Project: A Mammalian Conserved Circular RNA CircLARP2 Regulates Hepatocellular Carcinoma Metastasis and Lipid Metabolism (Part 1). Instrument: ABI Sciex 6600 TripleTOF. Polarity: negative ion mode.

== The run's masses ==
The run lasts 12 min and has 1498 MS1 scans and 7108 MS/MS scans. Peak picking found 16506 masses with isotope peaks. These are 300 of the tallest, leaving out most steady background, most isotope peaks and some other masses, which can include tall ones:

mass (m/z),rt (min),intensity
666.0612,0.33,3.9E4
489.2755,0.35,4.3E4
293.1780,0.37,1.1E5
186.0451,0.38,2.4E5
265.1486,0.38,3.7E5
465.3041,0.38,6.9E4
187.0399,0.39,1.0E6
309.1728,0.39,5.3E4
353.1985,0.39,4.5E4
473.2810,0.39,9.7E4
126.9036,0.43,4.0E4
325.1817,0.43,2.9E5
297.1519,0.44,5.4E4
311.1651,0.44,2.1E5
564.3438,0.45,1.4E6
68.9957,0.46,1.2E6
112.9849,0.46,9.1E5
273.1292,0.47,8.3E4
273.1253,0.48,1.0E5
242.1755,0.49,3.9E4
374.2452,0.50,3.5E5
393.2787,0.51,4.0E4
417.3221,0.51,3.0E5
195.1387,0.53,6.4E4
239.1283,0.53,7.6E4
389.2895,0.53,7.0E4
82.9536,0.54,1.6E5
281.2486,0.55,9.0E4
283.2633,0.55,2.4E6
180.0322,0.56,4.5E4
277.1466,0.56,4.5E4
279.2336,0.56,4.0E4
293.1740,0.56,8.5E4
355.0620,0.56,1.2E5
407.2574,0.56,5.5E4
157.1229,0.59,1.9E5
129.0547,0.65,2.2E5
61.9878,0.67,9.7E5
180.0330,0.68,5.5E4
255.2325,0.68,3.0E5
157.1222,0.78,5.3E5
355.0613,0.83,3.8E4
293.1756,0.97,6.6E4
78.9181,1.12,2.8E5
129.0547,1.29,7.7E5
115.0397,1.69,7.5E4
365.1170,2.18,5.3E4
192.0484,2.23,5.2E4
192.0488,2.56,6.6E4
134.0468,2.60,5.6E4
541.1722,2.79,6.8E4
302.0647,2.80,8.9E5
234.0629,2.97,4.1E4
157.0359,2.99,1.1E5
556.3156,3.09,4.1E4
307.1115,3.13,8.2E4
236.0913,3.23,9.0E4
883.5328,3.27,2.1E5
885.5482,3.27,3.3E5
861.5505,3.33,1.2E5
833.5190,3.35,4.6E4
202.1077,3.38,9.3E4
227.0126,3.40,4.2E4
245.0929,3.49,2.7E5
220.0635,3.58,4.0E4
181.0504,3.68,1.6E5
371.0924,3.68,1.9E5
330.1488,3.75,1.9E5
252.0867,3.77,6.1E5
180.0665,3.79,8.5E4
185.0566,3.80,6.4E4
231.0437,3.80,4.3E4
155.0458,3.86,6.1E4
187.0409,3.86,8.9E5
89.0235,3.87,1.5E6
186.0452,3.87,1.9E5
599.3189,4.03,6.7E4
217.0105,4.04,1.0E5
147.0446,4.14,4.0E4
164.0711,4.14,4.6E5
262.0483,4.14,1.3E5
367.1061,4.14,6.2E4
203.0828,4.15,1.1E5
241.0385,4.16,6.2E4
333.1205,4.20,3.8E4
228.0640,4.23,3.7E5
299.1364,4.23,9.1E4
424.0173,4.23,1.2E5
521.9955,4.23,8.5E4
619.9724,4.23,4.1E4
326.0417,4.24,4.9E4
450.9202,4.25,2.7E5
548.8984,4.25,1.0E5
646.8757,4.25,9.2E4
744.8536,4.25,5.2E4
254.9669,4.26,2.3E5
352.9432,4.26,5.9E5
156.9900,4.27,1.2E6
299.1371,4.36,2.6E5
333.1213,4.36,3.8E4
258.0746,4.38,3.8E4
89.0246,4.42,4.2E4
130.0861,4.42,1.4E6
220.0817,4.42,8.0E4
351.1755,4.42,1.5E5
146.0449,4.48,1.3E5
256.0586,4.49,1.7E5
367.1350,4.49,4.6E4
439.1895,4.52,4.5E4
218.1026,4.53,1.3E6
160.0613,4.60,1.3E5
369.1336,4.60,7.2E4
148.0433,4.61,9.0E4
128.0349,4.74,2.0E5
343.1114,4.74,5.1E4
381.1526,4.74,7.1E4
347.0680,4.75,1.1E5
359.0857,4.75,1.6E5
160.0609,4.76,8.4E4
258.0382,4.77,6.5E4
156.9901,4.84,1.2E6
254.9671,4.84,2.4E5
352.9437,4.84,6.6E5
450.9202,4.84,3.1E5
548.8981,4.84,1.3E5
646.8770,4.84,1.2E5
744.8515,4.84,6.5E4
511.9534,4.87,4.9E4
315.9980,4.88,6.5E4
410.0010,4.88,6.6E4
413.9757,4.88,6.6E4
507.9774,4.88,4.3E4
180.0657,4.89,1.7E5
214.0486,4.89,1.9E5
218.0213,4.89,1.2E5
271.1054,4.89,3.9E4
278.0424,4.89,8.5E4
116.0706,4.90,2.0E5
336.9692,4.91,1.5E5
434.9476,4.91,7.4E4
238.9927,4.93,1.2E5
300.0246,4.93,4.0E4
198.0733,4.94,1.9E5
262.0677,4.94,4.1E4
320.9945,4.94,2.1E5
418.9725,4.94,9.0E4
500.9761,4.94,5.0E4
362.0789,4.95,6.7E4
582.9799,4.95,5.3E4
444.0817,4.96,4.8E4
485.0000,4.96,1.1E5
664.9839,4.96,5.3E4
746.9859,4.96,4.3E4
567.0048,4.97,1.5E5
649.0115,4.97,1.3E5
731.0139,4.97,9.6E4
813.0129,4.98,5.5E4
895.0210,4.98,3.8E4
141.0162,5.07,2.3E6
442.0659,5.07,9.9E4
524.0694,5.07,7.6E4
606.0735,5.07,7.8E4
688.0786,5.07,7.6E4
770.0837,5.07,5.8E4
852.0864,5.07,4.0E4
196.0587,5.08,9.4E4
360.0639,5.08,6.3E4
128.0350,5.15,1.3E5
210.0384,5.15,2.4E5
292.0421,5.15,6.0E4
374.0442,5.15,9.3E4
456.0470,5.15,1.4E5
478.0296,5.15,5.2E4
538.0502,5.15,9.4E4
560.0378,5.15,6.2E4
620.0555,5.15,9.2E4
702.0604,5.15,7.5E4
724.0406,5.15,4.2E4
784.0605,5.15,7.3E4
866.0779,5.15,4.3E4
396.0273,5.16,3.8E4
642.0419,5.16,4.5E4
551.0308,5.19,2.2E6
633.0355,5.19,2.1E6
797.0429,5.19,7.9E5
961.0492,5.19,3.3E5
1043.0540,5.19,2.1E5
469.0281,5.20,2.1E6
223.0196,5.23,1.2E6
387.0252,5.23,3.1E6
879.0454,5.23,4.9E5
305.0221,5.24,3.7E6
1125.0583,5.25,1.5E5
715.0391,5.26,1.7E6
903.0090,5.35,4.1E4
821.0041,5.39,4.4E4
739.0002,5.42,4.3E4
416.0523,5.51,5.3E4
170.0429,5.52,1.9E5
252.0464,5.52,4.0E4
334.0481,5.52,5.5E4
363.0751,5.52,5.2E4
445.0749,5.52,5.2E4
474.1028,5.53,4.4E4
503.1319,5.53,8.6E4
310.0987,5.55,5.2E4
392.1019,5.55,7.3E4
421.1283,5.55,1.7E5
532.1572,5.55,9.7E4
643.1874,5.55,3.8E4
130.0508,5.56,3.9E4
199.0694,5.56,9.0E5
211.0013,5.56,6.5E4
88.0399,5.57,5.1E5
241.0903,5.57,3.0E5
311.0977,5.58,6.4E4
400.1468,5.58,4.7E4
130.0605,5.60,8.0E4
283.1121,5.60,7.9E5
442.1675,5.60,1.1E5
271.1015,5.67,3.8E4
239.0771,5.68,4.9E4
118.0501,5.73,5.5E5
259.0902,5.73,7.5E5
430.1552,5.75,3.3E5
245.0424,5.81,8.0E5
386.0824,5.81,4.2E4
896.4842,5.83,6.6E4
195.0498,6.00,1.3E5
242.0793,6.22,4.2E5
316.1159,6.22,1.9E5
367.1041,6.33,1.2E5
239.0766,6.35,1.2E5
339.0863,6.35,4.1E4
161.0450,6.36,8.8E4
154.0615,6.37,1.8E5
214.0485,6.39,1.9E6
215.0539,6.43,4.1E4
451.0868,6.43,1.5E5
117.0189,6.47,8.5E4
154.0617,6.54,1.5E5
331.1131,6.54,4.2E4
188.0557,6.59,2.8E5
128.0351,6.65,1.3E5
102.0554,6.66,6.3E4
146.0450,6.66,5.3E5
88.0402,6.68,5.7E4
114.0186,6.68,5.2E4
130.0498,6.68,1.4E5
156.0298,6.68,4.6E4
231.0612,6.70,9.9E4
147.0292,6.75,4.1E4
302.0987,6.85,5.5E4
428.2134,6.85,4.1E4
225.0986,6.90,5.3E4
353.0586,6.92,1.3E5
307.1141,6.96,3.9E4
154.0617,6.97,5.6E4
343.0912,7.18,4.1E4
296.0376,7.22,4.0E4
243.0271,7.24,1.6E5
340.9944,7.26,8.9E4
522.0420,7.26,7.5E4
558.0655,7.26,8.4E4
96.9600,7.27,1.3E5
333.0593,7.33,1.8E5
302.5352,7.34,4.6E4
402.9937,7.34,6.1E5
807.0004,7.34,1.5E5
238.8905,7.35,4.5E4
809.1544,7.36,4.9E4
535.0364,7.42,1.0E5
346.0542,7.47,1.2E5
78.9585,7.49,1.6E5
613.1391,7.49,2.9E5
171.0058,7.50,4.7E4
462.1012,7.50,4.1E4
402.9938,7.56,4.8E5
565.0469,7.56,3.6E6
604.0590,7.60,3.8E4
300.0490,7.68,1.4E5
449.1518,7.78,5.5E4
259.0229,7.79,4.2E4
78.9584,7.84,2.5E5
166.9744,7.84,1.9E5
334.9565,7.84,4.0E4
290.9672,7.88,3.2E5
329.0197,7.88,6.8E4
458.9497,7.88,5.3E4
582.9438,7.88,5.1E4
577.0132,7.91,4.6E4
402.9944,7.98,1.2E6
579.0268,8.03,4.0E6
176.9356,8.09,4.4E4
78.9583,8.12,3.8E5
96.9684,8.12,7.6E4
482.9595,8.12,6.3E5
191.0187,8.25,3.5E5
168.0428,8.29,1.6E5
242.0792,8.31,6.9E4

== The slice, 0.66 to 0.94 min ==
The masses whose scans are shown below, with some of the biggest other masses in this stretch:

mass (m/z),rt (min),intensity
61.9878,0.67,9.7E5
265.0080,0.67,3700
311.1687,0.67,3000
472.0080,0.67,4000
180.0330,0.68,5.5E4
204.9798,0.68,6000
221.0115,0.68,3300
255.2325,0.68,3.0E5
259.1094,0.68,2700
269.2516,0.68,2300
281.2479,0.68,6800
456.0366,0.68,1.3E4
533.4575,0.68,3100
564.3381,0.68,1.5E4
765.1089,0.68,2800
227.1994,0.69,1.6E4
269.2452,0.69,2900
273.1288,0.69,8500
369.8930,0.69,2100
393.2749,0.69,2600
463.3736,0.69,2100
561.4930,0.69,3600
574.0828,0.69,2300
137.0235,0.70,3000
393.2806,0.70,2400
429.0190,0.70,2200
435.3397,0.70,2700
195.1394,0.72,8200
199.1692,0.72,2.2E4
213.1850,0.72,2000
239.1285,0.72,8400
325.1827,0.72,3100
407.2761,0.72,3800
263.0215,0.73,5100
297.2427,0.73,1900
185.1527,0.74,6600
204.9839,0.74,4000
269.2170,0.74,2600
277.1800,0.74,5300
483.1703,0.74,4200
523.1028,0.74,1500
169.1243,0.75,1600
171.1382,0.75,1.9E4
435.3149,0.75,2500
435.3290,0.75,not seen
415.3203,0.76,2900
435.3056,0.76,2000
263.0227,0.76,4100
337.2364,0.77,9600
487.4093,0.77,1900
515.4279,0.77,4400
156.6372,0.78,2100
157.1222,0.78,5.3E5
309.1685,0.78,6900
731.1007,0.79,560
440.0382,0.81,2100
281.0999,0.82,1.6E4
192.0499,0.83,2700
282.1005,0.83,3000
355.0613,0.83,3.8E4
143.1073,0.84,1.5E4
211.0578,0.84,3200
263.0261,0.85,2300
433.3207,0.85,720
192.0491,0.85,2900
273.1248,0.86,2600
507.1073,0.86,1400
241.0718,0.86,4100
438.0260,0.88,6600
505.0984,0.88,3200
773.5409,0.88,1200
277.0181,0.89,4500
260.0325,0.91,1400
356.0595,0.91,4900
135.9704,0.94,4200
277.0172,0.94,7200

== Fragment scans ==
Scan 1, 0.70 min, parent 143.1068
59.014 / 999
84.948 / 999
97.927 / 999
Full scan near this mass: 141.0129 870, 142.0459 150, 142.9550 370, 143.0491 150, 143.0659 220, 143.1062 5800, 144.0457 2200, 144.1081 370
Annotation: Ion formula probably C8H15O2-. Some main peaks are unassigned, so the spectrum may be mixed.

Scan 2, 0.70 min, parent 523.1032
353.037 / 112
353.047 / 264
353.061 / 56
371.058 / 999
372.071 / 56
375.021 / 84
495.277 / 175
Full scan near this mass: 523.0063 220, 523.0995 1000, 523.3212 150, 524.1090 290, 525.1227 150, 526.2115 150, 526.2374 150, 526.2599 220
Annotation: Ranked ion formulas (unconfirmed): C22H23N2O11S- 0.11.

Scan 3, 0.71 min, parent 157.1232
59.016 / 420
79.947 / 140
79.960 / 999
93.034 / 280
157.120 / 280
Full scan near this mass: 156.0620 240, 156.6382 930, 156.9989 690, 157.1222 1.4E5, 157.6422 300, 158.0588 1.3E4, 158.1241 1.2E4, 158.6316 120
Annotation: The ion is C9H17O2-. A better scan would help confirm this. Some main peaks are unassigned, so the spectrum may be mixed.

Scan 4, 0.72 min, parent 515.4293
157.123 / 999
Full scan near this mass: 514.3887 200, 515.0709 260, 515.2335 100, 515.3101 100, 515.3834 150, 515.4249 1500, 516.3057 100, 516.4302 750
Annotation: Ion formula probably C30H59O6-. (p = 0.81).
Fragment ions: m/z 157.123 C9H17O2-

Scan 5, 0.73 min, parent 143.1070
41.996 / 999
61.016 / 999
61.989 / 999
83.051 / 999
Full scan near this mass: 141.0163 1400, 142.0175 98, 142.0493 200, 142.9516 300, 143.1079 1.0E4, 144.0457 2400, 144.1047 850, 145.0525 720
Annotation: Ion formula probably C8H15O2-. Some main peaks are unassigned, so the spectrum may be mixed.

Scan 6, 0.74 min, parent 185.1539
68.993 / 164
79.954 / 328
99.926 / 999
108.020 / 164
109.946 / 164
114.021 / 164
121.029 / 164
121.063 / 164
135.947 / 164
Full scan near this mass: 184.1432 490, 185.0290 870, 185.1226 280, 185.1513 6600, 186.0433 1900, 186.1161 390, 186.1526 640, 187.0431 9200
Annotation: The ion is C11H21O2-. A better scan would help confirm this. Some main peaks are unassigned, so the spectrum may be mixed.

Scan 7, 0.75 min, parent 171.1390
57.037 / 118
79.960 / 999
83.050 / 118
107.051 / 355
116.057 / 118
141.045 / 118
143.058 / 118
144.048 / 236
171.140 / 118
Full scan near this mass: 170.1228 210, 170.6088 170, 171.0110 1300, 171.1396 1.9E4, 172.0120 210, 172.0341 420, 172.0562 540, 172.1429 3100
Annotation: Ion formula probably C10H19O2-. Some main peaks are unassigned, so the spectrum may be mixed.

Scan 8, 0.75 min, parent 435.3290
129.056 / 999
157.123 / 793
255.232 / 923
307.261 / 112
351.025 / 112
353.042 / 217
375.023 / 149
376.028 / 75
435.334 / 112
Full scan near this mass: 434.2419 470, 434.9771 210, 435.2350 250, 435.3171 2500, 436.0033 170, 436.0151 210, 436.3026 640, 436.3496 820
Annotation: Ranked ion formulas (unconfirmed): C23H47O7- 0.14.

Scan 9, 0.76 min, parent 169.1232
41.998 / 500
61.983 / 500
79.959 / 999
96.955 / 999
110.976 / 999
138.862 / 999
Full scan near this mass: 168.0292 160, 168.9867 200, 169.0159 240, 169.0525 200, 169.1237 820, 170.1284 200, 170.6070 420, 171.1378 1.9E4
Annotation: Ion formula probably C10H17O2-. Some main peaks are unassigned, so the spectrum may be mixed. The spectrum may be mixed.

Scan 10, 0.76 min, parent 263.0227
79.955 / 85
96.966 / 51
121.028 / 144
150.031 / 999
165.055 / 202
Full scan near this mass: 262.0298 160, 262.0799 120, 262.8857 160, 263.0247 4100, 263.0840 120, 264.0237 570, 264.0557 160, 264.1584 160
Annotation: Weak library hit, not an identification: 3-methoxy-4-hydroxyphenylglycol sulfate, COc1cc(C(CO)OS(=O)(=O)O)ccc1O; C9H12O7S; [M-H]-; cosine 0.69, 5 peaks.

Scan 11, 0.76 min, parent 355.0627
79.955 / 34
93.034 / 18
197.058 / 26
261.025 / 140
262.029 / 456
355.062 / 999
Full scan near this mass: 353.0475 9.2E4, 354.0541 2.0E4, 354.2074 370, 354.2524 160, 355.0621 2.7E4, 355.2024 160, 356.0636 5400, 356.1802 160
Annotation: No annotation.

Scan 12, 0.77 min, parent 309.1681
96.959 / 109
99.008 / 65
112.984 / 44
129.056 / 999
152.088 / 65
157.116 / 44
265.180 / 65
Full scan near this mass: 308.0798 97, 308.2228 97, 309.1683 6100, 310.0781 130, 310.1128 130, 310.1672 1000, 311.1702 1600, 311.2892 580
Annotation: Likely formula C17H26O5 ([M-H]-, ion C17H25O5-). A better scan would help confirm this. (p = 0.84).
Fragment ions: m/z 265.180 C16H25O3- loss of CO2 | m/z 129.056 C6H9O3- loss of C11H16O2 | m/z 99.008 C4H3O3-

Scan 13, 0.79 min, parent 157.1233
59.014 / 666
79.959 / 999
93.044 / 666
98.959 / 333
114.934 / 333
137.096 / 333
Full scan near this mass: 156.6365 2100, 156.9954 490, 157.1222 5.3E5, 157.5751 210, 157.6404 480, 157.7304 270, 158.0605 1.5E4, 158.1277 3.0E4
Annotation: Likely formula C9H18O2 ([M-H]-, ion C9H17O2-).

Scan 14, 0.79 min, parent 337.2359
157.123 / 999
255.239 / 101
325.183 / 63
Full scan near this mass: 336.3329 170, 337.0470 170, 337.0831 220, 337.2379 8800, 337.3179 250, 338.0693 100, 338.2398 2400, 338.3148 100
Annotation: Ranked ion formulas (unconfirmed): C20H33O4- 0.25.

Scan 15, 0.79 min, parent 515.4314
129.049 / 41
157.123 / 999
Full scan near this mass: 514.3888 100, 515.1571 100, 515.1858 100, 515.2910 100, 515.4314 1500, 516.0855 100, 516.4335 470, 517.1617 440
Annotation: Ion formula probably C30H59O6-. (p = 0.81).
Fragment ions: m/z 157.123 C9H17O2-

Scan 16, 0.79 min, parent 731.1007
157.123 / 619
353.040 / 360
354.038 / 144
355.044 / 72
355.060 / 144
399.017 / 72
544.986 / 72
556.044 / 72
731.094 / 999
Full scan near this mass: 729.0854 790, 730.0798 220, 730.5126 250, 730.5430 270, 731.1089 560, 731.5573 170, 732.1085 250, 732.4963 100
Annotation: Ranked ion formulas (unconfirmed): C32H28O18P- 0.21.

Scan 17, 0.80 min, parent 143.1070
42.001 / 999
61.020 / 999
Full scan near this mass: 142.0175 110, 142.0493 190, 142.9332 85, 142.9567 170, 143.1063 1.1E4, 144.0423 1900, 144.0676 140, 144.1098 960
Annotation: The ion is C8H15O2-. A better scan would help confirm this. Some main peaks are unassigned, so the spectrum may be mixed.

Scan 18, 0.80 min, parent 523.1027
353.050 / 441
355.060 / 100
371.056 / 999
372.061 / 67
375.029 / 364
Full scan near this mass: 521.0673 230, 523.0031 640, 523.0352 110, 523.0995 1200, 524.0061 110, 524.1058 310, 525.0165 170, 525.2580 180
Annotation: Ranked ion formulas (unconfirmed): C22H23N2O11S- 0.16.

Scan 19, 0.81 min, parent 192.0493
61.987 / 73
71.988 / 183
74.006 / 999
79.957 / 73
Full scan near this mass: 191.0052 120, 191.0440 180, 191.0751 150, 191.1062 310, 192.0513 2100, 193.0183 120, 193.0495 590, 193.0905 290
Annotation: Ranked ion formulas (unconfirmed): C10H10NOS- 0.42.

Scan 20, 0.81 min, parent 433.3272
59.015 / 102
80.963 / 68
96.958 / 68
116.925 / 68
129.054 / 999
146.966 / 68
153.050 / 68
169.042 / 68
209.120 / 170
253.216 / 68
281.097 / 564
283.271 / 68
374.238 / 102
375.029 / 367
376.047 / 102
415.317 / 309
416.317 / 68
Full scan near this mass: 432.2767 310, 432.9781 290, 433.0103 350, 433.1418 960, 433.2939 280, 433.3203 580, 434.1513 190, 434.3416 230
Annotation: Losses from the precursor: H2O to 415.317. Fragments with one fitting formula: 59.015 C2H3O2-.

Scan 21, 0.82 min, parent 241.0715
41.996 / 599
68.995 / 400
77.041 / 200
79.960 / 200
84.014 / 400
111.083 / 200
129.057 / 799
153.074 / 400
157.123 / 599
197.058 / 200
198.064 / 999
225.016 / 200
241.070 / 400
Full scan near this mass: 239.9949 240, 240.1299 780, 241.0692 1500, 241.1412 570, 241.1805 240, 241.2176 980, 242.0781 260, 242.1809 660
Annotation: The ion is C12H9N4O2-. A better scan would help confirm this. Some main peaks are unassigned, so the spectrum may be mixed. The spectrum may be mixed.

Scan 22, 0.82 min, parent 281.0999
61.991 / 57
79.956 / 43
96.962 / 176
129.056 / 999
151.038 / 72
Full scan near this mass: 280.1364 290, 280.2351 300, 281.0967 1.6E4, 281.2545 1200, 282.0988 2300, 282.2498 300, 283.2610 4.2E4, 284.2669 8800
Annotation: Ranked ion formulas (unconfirmed): C10H21N2O3S2- 0.21.

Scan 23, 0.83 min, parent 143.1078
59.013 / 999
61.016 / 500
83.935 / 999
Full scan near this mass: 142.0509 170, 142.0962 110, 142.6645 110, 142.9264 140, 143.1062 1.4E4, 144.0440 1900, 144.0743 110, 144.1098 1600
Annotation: Likely formula C8H16O2 ([M-H]-, ion C8H15O2-). Some main peaks are unassigned, so the spectrum may be mixed.

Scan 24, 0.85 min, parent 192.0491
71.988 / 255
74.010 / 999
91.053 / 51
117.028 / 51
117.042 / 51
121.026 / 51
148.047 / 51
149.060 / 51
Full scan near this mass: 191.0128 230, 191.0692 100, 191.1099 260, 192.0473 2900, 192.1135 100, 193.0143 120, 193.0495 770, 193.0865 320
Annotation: The ion is C10H10NOS-. A better scan would help confirm this. Some main peaks are unassigned, so the spectrum may be mixed.

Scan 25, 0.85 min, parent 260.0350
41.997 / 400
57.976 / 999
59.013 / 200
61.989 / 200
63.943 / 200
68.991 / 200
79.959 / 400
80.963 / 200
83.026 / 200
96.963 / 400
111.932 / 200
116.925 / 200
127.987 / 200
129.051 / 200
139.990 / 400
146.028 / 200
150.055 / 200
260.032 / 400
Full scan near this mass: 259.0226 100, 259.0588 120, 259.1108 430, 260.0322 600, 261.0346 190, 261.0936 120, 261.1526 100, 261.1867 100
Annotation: Fragments with one fitting formula: 83.026 C3H3N2O-, 59.013 C2H3O2-.

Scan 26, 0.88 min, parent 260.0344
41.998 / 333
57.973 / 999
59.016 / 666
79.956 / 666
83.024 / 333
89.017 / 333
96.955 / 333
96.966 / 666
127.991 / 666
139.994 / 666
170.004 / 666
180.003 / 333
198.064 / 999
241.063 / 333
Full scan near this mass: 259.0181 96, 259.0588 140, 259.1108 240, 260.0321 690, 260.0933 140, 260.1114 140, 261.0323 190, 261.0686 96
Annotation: Ion formula probably C8H10N3O5S-. (p = 0.41).
Fragment ions: m/z 170.004 C5H4N3O2S- loss of C3H6O3 | m/z 127.991 C3H2N3OS- loss of C5H8O4 | m/z 89.017 C2H5N2S- loss of C6H5NO5 | m/z 83.024 C3H3N2O- loss of C5H7NO4S | m/z 41.998 CNO-

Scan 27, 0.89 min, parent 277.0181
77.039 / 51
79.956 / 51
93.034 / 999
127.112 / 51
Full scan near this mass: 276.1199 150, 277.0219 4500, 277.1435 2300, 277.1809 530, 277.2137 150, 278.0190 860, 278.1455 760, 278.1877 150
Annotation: Likely formula C13H10O5S ([M-H]-, ion C13H9O5S-). (p = 0.77).
Fragment ions: m/z 93.034 C6H5O- loss of C7H4O4S | m/z 77.039 C6H5- loss of C7H4O5S
Structure candidates for C13H10O5S [M-H]-, most likely first: 2-phenoxycarbonylbenzenesulfonic acid, O=C(Oc1ccccc1)c1ccccc1S(=O)(=O)O (46%) | 4-phenoxycarbonylbenzenesulfonic acid, O=C(Oc1ccccc1)c1ccc(S(=O)(=O)O)cc1 (8%) | none of these (46%)

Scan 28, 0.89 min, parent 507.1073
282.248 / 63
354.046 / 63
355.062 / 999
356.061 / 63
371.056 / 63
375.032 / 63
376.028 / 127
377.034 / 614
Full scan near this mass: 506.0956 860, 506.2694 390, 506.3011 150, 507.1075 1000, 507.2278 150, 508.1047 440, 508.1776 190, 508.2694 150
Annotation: Ranked ion formulas (unconfirmed): C22H23N2O10S- 0.13.

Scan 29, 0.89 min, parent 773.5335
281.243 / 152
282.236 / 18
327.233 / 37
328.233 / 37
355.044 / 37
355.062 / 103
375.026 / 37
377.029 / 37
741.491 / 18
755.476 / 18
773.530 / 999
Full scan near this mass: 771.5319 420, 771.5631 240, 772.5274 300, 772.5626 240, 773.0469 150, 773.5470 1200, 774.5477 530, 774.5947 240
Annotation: Ion formula probably C42H78O10P-.

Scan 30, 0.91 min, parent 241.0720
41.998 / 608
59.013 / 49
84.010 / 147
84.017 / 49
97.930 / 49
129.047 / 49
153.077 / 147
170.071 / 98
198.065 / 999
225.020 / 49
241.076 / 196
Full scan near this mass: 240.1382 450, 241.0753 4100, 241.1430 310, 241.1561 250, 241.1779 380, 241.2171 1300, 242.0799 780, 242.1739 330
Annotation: The ion is C12H9N4O2-.

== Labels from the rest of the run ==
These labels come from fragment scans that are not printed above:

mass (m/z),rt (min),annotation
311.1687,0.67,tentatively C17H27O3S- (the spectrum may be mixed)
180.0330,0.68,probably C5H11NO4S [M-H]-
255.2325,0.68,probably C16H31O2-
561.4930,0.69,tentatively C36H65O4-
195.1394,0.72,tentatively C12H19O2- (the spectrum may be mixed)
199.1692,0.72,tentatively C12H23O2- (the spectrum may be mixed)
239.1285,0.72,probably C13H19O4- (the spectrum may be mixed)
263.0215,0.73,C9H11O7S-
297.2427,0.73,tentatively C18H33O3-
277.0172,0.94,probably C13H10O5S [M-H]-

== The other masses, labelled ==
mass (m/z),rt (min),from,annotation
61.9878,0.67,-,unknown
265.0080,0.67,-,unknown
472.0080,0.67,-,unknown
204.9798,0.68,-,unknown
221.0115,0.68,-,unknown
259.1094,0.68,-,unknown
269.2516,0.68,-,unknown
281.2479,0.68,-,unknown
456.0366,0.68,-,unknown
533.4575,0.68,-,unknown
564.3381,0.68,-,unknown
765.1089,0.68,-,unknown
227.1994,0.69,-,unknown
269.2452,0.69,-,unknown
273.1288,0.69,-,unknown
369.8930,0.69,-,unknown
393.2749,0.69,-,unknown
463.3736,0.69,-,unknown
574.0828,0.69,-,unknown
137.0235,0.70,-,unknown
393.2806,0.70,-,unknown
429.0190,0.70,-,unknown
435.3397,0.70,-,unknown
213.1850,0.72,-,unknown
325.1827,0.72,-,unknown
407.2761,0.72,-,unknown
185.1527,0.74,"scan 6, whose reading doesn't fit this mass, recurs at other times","unknown (perhaps background, or a peak's tail)"
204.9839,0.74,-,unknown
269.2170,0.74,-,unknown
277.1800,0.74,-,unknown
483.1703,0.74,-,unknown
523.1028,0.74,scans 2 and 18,unknown
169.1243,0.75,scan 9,tentatively C10H17O2- (the spectrum may be mixed)
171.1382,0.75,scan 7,tentatively C10H19O2- (the spectrum may be mixed)
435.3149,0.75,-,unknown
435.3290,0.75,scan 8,unknown
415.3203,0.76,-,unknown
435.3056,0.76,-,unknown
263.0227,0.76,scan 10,unknown
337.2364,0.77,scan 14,unknown
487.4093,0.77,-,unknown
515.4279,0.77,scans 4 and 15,tentatively C30H59O6-
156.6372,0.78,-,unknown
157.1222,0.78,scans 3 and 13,probably C9H18O2 [M-H]-
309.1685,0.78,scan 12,probably C17H26O5 [M-H]-
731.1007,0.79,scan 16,unknown
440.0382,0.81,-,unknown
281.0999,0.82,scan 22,unknown
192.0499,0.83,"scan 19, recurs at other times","unknown (perhaps background, or a peak's tail)"
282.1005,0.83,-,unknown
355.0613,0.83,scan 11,unknown
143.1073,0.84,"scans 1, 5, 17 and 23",probably C8H16O2 [M-H]- (the spectrum may be mixed)
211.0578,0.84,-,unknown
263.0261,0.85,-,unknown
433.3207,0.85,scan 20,unknown
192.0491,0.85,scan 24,probably C10H10NOS- (the spectrum may be mixed)
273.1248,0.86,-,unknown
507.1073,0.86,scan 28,unknown
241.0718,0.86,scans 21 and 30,probably C12H9N4O2- (the spectrum may be mixed)
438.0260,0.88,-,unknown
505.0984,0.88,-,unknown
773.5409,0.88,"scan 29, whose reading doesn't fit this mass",unknown
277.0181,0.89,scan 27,probably C13H10O5S [M-H]-
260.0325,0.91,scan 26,tentatively C8H10N3O5S-
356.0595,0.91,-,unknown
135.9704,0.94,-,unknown